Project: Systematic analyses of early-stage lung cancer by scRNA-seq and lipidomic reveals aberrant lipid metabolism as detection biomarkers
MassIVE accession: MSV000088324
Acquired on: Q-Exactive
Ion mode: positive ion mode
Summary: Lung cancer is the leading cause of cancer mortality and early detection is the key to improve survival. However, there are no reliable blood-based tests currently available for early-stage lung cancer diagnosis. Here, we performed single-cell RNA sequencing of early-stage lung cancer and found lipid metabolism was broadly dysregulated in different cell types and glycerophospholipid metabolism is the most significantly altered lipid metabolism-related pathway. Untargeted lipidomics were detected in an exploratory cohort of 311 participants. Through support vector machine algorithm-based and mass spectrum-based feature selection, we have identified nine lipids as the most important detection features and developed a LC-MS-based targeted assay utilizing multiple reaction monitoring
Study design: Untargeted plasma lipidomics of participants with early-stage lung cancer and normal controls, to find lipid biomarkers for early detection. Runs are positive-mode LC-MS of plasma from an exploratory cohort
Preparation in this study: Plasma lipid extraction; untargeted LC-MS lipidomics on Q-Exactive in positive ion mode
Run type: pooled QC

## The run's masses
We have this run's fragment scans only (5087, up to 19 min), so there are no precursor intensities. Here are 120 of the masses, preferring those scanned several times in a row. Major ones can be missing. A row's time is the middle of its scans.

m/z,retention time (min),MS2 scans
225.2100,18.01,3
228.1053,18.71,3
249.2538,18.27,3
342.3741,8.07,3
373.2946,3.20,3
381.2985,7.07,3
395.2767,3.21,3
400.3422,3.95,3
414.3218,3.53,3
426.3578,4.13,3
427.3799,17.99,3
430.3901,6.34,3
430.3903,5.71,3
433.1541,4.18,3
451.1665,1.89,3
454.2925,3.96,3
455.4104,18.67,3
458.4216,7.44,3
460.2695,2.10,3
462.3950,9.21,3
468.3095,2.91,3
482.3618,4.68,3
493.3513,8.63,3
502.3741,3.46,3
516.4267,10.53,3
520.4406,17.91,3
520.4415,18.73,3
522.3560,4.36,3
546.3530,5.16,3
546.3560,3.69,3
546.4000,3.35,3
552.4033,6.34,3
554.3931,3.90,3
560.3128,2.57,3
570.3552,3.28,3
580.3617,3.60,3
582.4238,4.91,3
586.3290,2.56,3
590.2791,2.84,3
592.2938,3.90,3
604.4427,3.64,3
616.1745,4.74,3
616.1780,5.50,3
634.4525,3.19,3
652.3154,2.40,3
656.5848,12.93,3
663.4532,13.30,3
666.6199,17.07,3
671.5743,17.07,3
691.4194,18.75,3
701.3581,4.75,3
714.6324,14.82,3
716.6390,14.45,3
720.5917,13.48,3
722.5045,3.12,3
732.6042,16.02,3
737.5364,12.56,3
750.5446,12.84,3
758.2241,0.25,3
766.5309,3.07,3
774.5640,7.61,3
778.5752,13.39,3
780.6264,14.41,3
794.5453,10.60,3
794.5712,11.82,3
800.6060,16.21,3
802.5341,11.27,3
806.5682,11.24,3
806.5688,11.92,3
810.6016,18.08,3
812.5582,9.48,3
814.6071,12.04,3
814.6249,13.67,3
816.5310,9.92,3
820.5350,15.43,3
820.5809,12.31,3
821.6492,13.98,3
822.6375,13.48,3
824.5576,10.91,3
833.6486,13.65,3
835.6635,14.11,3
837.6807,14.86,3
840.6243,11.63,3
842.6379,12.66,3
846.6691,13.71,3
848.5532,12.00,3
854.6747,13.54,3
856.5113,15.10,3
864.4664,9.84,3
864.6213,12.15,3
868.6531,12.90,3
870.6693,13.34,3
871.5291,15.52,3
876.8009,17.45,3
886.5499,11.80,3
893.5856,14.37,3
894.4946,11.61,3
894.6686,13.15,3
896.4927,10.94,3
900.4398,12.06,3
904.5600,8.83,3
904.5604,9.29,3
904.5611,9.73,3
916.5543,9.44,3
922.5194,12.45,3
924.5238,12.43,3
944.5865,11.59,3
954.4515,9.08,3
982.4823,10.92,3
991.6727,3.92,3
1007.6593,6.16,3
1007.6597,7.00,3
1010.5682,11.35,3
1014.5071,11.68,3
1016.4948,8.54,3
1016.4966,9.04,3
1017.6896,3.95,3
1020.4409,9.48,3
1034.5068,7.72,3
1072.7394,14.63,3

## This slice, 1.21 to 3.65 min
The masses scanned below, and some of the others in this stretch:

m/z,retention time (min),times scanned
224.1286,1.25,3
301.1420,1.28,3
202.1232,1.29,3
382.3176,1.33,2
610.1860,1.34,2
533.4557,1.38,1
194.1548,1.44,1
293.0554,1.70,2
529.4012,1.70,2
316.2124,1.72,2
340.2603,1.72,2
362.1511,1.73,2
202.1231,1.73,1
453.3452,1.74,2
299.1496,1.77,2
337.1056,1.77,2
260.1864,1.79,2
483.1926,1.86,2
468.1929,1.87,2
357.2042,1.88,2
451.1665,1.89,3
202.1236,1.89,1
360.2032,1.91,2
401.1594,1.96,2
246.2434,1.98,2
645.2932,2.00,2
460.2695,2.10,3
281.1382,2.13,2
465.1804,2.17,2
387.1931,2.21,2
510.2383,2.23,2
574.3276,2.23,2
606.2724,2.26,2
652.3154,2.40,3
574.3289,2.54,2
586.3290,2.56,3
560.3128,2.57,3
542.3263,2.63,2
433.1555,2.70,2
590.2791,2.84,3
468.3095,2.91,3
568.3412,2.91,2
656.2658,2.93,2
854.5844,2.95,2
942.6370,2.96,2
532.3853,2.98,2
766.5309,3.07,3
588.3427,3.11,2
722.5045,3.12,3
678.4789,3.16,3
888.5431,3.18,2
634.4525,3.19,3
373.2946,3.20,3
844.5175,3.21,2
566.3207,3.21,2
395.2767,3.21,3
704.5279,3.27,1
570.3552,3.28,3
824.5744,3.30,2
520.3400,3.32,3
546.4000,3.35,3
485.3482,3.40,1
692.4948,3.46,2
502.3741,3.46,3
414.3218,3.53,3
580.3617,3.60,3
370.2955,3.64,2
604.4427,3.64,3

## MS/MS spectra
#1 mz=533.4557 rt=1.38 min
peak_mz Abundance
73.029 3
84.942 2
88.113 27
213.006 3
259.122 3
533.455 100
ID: Composition C32H62NaO4+; not identified further. Another ion of the same compound would help confirm this.

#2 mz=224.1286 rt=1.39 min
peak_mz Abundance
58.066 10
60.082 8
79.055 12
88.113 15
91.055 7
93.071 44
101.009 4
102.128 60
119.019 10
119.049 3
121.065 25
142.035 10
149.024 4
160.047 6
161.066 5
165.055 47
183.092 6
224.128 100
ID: Composition C12H18NO3+; not identified further. (p = 1.00).
Peak formulas, by exact mass: 224.128 C12H18NO3+ precursor | 165.055 C9H9O3+ (C3H9N lost) | 121.065 C8H9O+ (C4H9NO2 lost) | 119.049 C8H7O+ (C4H11NO2 lost) | 93.071 C7H9+ (C5H9NO3 lost) | 91.055 C7H7+ (C5H11NO3 lost) | 88.113 C5H14N+ (C7H4O3 lost) | 79.055 C6H7+ (C6H11NO3 lost) | 60.082 C3H10N+ (C9H8O3 lost) | 58.066 C3H8N+ (C9H10O3 lost)

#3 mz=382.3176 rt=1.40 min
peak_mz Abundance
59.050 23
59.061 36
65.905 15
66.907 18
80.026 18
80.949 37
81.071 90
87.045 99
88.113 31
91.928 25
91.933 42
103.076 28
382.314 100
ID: Small ions: 88.113 C5H14N+, 87.045 C4H7O2+, 81.071 C6H9+, 59.061 C2H7N2+, 59.050 C3H7O+. No confident formula. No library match.

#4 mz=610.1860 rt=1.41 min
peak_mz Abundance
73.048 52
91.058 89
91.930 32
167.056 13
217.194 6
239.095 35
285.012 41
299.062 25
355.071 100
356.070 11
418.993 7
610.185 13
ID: Reads as siloxane background ion. (p = 0.95)

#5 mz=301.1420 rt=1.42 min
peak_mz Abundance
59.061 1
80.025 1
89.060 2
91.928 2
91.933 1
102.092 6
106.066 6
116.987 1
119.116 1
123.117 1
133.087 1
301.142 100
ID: Small ions: 89.060 C4H9O2+, 59.061 C2H7N2+. Commonly read as 89.060 (polyethylene glycol unit), though other structures fit. No confident formula. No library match.

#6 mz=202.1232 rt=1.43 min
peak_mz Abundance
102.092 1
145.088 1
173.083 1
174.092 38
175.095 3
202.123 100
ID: Tentatively 6-ethoxy-2,4-dimethylquinoline, CCOc1ccc2nc(C)cc(C)c2c1 (C13H15NO, [M+H]+). (p = 0.67). Class: Quinolines and derivatives.
Peak formulas, by exact mass: 202.123 C13H16NO+ precursor | 174.092 C11H12NO+ (C2H4 lost)
Candidates for C13H15NO [M+H]+, with the chance of each: 0.67 6-ethoxy-2,4-dimethylquinoline, CCOc1ccc2nc(C)cc(C)c2c1 | 0.33 other

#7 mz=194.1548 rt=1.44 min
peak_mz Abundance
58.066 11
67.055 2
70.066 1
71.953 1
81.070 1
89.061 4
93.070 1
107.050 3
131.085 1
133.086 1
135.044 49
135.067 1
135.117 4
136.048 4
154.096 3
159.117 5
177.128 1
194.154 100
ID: Likely formula C12H19NO ([M+H]+, ion C12H20NO+).

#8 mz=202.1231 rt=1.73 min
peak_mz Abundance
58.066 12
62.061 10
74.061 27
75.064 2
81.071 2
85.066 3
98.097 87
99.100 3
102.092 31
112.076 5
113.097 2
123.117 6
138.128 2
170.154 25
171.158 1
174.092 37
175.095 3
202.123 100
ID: Ion formula probably C13H16NO+. A better scan would help confirm this. (p = 0.81).
Peak formulas, by exact mass: 202.123 C13H16NO+ precursor | 174.092 C11H12NO+ (C2H4 lost) | 112.076 C6H10NO+ (C7H6 lost) | 102.092 C5H12NO+ (C8H4 lost) | 98.097 C6H12N+ (C7H4O lost) | 74.061 C3H8NO+ (C10H8 lost) | 62.061 C2H8NO+ (C11H8 lost) | 58.066 C3H8N+ (C10H8O lost)
Candidates for C13H15NO [M+H]+, with the chance of each: 0.24 6-ethoxy-2,4-dimethylquinoline, CCOc1ccc2nc(C)cc(C)c2c1 | 0.76 other

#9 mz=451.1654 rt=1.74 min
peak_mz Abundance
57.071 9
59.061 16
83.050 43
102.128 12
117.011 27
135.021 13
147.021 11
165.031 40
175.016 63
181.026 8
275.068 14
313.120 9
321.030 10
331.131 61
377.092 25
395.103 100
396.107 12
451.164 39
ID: Ion formula probably C19H33O8P2+. (p = 0.61).
Peak formulas, by exact mass: 451.164 C19H33O8P2+ precursor | 395.103 C15H25O8P2+ (C4H8 lost) | 377.092 C15H23O7P2+ (C4H10O lost) | 321.030 C11H15O7P2+ (C8H18O lost) | 313.120 C15H22O5P+ (C4H11O3P lost) | 181.026 C5H10O5P+ | 175.016 C6H8O4P+ | 165.031 C5H10O4P+ | 147.021 C5H8O3P+ | 135.021 C4H8O3P+ | 83.050 C5H7O+ | 57.071 C4H9+

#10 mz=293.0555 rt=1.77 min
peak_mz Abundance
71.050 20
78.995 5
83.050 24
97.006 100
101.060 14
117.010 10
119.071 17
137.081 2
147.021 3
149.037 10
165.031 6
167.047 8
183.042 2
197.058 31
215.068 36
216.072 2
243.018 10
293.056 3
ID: Likely formula C7H18O8P2 ([M+H]+, ion C7H19O8P2+). (p = 0.89). Class: Organic phosphonic acids and derivatives. A better scan would help confirm this.
Peak formulas, by exact mass: 293.056 C7H19O8P2+ precursor | 243.018 C6H13O6P2+ | 197.058 C6H14O5P+ (CH5O3P lost) | 167.047 C5H12O4P+ (C2H7O4P lost) | 165.031 C5H10O4P+ | 149.037 C5H10O3P+ | 119.071 C5H11O3+ (C2H8O5P2 lost) | 101.060 C5H9O2+ | 97.006 CH6O3P+ (C6H13O5P lost) | 83.050 C5H7O+ | 71.050 C4H7O+
Candidates for C7H18O8P2 [M+H]+, with the chance of each: 0.37 CP(=O)(O)OCC(CO)(CO)COP(C)(=O)O | 0.63 other

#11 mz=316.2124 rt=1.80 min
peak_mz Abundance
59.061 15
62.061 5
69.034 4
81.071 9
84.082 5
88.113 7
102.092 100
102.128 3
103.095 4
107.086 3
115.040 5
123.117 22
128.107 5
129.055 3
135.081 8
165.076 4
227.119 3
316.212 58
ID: Likely formula C16H29NO5 ([M+H]+, ion C16H30NO5+). (p = 0.86).
Peak formulas, by exact mass: 316.212 C16H30NO5+ precursor | 165.076 C6H13O5+ (C10H17N lost) | 135.081 C9H11O+ | 128.107 C7H14NO+ (C9H16O4 lost) | 123.117 C9H15+ (C7H15NO5 lost) | 115.040 C5H7O3+ | 102.092 C5H12NO+ | 88.113 C5H14N+ | 84.082 C5H10N+ | 81.071 C6H9+ | 69.034 C4H5O+ | 62.061 C2H8NO+
Candidates for C16H29NO5 [M+H]+, with the chance of each: 0.11 COC(=O)CCC(=O)OCCN1C(C)(C)CC(O)CC1(C)C | 0.03 CC1(C)CC(OC(=O)CCCC(=O)O)CC(C)(C)N1CCO (in silico) | 0.03 COC(=O)CCC(=O)OC1CC(C)(C)N(CCO)C(C)(C)C1 (in silico) | 0.83 other

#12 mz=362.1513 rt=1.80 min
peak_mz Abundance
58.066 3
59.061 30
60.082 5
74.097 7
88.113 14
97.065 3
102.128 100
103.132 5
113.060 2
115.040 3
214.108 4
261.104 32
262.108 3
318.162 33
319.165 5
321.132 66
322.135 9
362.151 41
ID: [M+H]+ of C18H20FN3O4; probably Levofloxacin, CC1COc2c(N3CCN(C)CC3)c(F)cc3c(=O)c(C(=O)O)cn1c23 or a near isomer. (p = 0.85).
Peak formulas, by exact mass: 362.151 C18H21FN3O4+ precursor | 318.162 C17H21FN3O2+ (CO2 lost) | 102.128 C6H16N+ | 88.113 C5H14N+ | 74.097 C4H12N+ | 60.082 C3H10N+ | 59.061 C2H7N2+
Candidates for C18H20FN3O4 [M+H]+, with the chance of each: 0.44 Levofloxacin, CC1COc2c(N3CCN(C)CC3)c(F)cc3c(=O)c(C(=O)O)cn1c23 | 0.07 COc1c(N2CCNCC2)c(F)cc2c(=O)c(C(=O)O)cn(C3CC3)c12 | 0.04 CC1COc2c(F)c(N3CCN(C)CC3)cc3c(=O)c(C(=O)O)cn1c23 | 0.04 CC1C(C(=O)O)Oc2c(N3CCN(C)CC3)c(F)cc3c(=O)ccn1c23 | 0.41 other

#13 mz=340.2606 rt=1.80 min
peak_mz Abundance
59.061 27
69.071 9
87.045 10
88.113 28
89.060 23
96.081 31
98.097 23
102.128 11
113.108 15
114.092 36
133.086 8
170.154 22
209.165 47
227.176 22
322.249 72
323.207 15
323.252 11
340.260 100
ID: Likely formula C18H33N3O3 ([M+H]+, ion C18H34N3O3+). (p = 0.85).
Peak formulas, by exact mass: 340.260 C18H34N3O3+ precursor | 322.249 C18H32N3O2+ (H2O lost) | 227.176 C12H23N2O2+ (C6H11NO lost) | 209.165 C12H21N2O+ (C6H13NO2 lost) | 170.154 C10H20NO+ (C8H14N2O2 lost) | 114.092 C6H12NO+ | 113.108 C6H13N2+ | 102.128 C6H16N+ | 98.097 C6H12N+ | 96.081 C6H10N+ | 88.113 C5H14N+ | 87.045 C4H7O2+ | 69.071 C5H9+ | 59.061 C2H7N2+
Candidates, with the chance of each: 0.47 O=C1CCCCCNC(=O)CCCCCNC(=O)CCCCCN1 as [M+H]+ | 0.09 6-[6-(6-aminohexanoylamino)hexanoylamino]hexanoic acid, NCCCCCC(=O)NCCCCCC(=O)NCCCCCC(=O)O as [M+H-H2O]+ | 0.44 other

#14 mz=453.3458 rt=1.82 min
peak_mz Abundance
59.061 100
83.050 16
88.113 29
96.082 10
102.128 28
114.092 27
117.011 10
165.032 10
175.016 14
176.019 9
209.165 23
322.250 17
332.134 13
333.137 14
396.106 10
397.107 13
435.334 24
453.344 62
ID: Tentatively O=C1CCCCCNC(=O)CCCCCNC(=O)CCCCCNC(=O)CCCCCN1 (C24H44N4O4, [M+H]+). A better scan would help confirm this. (p = 0.68).
Peak formulas, by exact mass: 453.344 C24H45N4O4+ precursor | 435.334 C24H43N4O3+ (H2O lost) | 322.250 C18H32N3O2+ (C6H13NO2 lost) | 209.165 C12H21N2O+ | 165.032 C7H5N2O3+ | 114.092 C6H12NO+ | 102.128 C6H16N+ | 96.082 C6H10N+ | 88.113 C5H14N+ | 83.050 C5H7O+ | 59.061 C2H7N2+
Candidates for C24H44N4O4 [M+H]+, with the chance of each: 0.68 O=C1CCCCCNC(=O)CCCCCNC(=O)CCCCCNC(=O)CCCCCN1 | 0.32 other

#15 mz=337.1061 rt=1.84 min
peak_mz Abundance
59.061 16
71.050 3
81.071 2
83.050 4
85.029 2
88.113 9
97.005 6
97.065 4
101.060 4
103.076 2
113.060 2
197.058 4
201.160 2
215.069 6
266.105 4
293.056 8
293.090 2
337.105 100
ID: Small ions: 88.113 C5H14N+, 85.029 C4H5O2+, 81.071 C6H9+, 59.061 C2H7N2+. Tentative formulas, best first: C12H21N2O7S+ 0.20; C15H18ClN4O3+ 0.09. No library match.

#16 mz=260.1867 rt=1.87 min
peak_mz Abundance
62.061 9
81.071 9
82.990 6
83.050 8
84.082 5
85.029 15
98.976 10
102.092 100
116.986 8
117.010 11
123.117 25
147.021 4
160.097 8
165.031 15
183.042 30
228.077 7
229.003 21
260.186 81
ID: Ion formula probably C13H26NO4+. (p = 0.53).
Peak formulas, by exact mass: 260.186 C13H26NO4+ precursor | 160.097 C7H14NO3+ (C6H12O lost) | 123.117 C9H15+ (C4H11NO4 lost) | 102.092 C5H12NO+ (C8H14O3 lost) | 85.029 C4H5O2+ (C9H21NO2 lost) | 84.082 C5H10N+ (C8H16O4 lost) | 83.050 C5H7O+ (C8H19NO3 lost) | 81.071 C6H9+ (C7H17NO4 lost) | 62.061 C2H8NO+ (C11H18O3 lost)

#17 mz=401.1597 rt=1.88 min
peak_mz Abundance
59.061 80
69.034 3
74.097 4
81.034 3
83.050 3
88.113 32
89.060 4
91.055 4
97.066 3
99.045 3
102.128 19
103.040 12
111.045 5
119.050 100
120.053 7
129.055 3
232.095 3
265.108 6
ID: Likely formula C22H24O7 ([M+H]+, ion C22H25O7+). Some main peaks are unassigned, so the spectrum may be mixed.

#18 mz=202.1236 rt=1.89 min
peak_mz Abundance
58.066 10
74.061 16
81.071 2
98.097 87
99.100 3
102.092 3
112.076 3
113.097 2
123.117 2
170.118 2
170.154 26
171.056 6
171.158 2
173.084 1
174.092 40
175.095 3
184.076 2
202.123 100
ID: Ion formula probably C13H16NO+. A better scan would help confirm this. (p = 0.73).
Peak formulas, by exact mass: 202.123 C13H16NO+ precursor | 174.092 C11H12NO+ (C2H4 lost) | 98.097 C6H12N+ (C7H4O lost) | 74.061 C3H8NO+ (C10H8 lost) | 58.066 C3H8N+ (C10H8O lost)
Candidates for C13H15NO [M+H]+, with the chance of each: 0.21 6-ethoxy-2,4-dimethylquinoline, CCOc1ccc2nc(C)cc(C)c2c1 | 0.79 other

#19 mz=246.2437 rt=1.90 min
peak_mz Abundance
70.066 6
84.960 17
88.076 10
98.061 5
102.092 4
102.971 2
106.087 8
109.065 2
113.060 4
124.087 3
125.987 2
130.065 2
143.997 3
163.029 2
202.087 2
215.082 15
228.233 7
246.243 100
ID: Composition C14H32NO2+; not identified further.

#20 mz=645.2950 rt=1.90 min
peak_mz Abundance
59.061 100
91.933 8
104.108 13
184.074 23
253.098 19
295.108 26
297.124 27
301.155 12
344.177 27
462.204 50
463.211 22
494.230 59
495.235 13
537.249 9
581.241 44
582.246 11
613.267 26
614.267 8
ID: Likely formula C35H40N4O8 ([M+H]+, ion C35H41N4O8+). (p = 0.76).
Peak formulas, by exact mass: 613.267 C34H37N4O7+ (CH4O lost) | 581.241 C33H33N4O6+ | 462.204 C26H28N3O5+ (C9H13NO3 lost) | 344.177 C22H22N3O+ | 297.124 C17H17N2O3+ | 253.098 C15H13N2O2+ | 104.108 C5H14NO+ | 59.061 C2H7N2+
Candidates for C35H40N4O8 [M+H]+, with the chance of each: 0.19 C=CC1=C(C)C(=C(OC)c2[nH]c(C(OC)c3[nH]c(C=C4NC(=O)C(C)=C4C=C)c(C)c3CCC(=O)O)c(CCC(=O)O)c2C)NC1=O | 0.81 other

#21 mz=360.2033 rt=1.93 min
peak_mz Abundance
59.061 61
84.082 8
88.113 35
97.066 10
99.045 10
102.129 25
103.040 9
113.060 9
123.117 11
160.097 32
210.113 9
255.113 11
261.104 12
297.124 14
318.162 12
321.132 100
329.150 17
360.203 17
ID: Ion formula probably C17H30NO7+. The call may need more than this one scan. Some main peaks are unassigned, so the spectrum may be mixed.

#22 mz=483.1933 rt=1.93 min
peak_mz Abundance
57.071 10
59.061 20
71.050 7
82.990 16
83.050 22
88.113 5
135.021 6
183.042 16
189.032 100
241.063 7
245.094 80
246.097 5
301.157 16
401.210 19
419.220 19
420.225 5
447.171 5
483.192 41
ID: Reads as metal adduct ion. (p = 0.58)

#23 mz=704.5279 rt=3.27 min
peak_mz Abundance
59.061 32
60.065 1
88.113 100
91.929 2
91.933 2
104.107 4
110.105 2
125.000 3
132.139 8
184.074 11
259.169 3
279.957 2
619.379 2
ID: Small ions: 132.139 C7H18NO+, 88.113 C5H14N+, 59.061 C2H7N2+. No confident formula. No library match.

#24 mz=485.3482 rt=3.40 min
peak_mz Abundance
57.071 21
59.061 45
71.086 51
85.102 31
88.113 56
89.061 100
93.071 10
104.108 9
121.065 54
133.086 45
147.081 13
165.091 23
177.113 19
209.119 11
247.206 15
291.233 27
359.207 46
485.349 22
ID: [M+H]+ of C27H48O7; a weak lead is CCCCCCCCCc1ccc(OCCOCCOCCOCCOCCOCCO)cc1 or something close to it. (p = 0.52).
Peak formulas, by exact mass: 485.349 C27H49O7+ precursor | 359.207 C18H31O7+ (C9H18 lost) | 291.233 C19H31O2+ (C8H18O5 lost) | 247.206 C17H27O+ | 209.119 C12H17O3+ | 165.091 C10H13O2+ | 147.081 C10H11O+ | 121.065 C8H9O+ | 93.071 C7H9+ | 85.102 C6H13+ | 71.086 C5H11+ | 57.071 C4H9+
Candidates for C27H48O7 [M+H]+, with the chance of each: 0.32 CCCCCCCCCc1ccc(OCCOCCOCCOCCOCCOCCO)cc1 | 0.12 CCCCCCC(C)(C)c1ccc(OCCOCCOCCOCCOCCOCCO)cc1 | 0.04 CCC(C)CCC(CC)c1ccc(OCCOCCOCCOCCOCCOCCO)cc1 | 0.52 other

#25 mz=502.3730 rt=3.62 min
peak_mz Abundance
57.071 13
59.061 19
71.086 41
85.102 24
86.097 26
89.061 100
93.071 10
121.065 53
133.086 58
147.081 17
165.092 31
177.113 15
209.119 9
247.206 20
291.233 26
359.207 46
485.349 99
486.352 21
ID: This mass peaks at the same time as that of scan 24, and together they fit one molecule, C27H48O7, as [M+H]+ there and [M+NH4]+ here. The ion is then C27H52NO7+.
Peak formulas, by exact mass: 485.349 C27H49O7+ (NH3 lost) | 359.207 C18H31O7+ (C9H21N lost) | 247.206 C17H27O+ | 209.119 C12H17O3+ | 165.092 C10H13O2+ | 147.081 C10H11O+ | 121.065 C8H9O+ | 93.071 C7H9+ | 85.102 C6H13+ | 71.086 C5H11+ | 57.071 C4H9+

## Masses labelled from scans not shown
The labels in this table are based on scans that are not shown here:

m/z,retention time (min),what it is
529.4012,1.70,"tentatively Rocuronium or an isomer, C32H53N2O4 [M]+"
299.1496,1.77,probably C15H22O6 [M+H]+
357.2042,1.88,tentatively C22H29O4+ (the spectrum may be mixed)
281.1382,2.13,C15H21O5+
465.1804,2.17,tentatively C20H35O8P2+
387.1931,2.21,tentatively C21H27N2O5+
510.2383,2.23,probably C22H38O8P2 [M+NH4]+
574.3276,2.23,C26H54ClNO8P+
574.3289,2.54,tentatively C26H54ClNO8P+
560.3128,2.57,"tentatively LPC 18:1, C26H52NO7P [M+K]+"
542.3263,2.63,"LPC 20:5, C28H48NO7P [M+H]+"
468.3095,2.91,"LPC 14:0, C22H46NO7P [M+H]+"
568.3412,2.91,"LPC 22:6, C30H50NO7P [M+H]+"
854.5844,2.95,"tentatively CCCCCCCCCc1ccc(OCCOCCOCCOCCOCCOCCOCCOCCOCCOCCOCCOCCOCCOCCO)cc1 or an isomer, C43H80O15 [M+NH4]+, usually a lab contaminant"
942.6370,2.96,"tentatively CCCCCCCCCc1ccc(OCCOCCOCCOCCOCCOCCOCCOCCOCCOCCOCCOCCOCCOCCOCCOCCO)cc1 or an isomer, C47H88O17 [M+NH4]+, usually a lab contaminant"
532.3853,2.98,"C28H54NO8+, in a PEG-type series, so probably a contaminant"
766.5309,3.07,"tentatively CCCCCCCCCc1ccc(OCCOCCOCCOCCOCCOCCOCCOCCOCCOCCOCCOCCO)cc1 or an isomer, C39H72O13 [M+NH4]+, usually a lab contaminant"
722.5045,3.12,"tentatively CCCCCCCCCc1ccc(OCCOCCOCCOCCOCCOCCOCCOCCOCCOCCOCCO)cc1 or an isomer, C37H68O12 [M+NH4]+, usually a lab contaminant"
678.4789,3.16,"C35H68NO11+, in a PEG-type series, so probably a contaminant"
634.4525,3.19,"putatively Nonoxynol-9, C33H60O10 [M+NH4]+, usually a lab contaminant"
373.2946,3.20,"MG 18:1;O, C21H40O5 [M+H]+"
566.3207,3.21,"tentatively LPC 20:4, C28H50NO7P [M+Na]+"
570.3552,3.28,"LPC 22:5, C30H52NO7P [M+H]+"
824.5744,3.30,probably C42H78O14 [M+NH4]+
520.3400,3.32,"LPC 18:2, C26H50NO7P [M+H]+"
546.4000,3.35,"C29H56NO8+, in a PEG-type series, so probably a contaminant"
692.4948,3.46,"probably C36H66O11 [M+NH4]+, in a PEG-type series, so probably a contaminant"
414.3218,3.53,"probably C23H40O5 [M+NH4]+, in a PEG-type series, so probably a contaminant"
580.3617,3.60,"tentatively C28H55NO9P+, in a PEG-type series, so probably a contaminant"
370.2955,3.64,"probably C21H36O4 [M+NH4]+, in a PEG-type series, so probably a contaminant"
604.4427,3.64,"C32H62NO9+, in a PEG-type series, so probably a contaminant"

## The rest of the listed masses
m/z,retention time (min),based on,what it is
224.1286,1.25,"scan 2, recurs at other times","C12H18NO3+ (perhaps background, or a peak's tail)"
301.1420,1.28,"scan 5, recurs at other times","unknown (perhaps background, or a peak's tail)"
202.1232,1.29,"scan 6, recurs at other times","tentatively 6-ethoxy-2,4-dimethylquinoline, C13H15NO [M+H]+ (perhaps background, or a peak's tail)"
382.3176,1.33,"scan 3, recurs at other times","unknown (perhaps background, or a peak's tail)"
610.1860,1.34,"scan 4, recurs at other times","probably a siloxane background ion (perhaps background, or a peak's tail)"
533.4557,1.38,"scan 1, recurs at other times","probably C32H62NaO4+ (perhaps background, or a peak's tail)"
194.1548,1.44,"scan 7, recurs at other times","probably C12H19NO [M+H]+ (perhaps background, or a peak's tail)"
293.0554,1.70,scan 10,probably C7H18O8P2 [M+H]+
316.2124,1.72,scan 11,probably C16H29NO5 [M+H]+
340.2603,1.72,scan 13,probably C18H33N3O3 [M+H]+
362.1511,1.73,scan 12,"likely Levofloxacin or an isomer, C18H20FN3O4 [M+H]+"
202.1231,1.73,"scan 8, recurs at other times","tentatively C13H16NO+ (perhaps background, or a peak's tail)"
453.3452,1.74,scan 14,"tentatively O=C1CCCCCNC(=O)CCCCCNC(=O)CCCCCNC(=O)CCCCCN1, C24H44N4O4 [M+H]+, usually a lab contaminant"
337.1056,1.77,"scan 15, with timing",probably [M+K]+ of the molecule that gives 299.1496 (C15H22O6)
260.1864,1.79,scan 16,tentatively C13H26NO4+
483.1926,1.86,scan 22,probably a metal adduct ion
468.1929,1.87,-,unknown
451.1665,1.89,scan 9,tentatively C19H33O8P2+
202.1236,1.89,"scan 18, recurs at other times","tentatively C13H16NO+ (perhaps background, or a peak's tail)"
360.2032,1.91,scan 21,tentatively C17H30NO7+ (the spectrum may be mixed)
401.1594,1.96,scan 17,probably C22H24O7 [M+H]+ (the spectrum may be mixed)
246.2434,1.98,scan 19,probably C14H32NO2+
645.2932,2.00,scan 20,probably C35H40N4O8 [M+H]+
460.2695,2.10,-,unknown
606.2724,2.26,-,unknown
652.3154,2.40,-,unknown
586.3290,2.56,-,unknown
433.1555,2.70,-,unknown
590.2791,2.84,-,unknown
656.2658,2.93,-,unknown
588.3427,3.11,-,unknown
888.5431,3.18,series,"probably a PEG-type polymer or detergent, one of a series 44.026 Da apart in neutral mass"
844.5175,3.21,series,"probably a PEG-type polymer or detergent, one of a series 44.026 Da apart in neutral mass"
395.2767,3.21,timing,probably [M+Na]+ of the molecule that gives 373.2946 (MG 18:1;O)
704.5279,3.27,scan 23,unknown
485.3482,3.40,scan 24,"tentatively CCCCCCCCCc1ccc(OCCOCCOCCOCCOCCOCCO)cc1 or an isomer, C27H48O7 [M+H]+, usually a lab contaminant"
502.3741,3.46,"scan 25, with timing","probably [M+NH4]+ of the molecule that gives 485.3482 (tentatively CCCCCCCCCc1ccc(OCCOCCOCCOCCOCCOCCO)cc1 or an isomer), usually a lab contaminant"

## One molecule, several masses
- At 1.77 min, 2 masses probably come from one molecule, C15H22O6: 299.1496 [M+H]+ and 337.1056 [M+K]+.
- At 3.20 min, 2 masses probably come from one molecule, MG 18:1;O (C21H40O5): 373.2946 [M+H]+ and 395.2767 [M+Na]+.
- At 3.40 min, 2 masses probably come from one molecule, tentatively CCCCCCCCCc1ccc(OCCOCCOCCOCCOCCOCCO)cc1 or an isomer (C27H48O7), usually a lab contaminant: 485.3482 [M+H]+ and 502.3741 [M+NH4]+.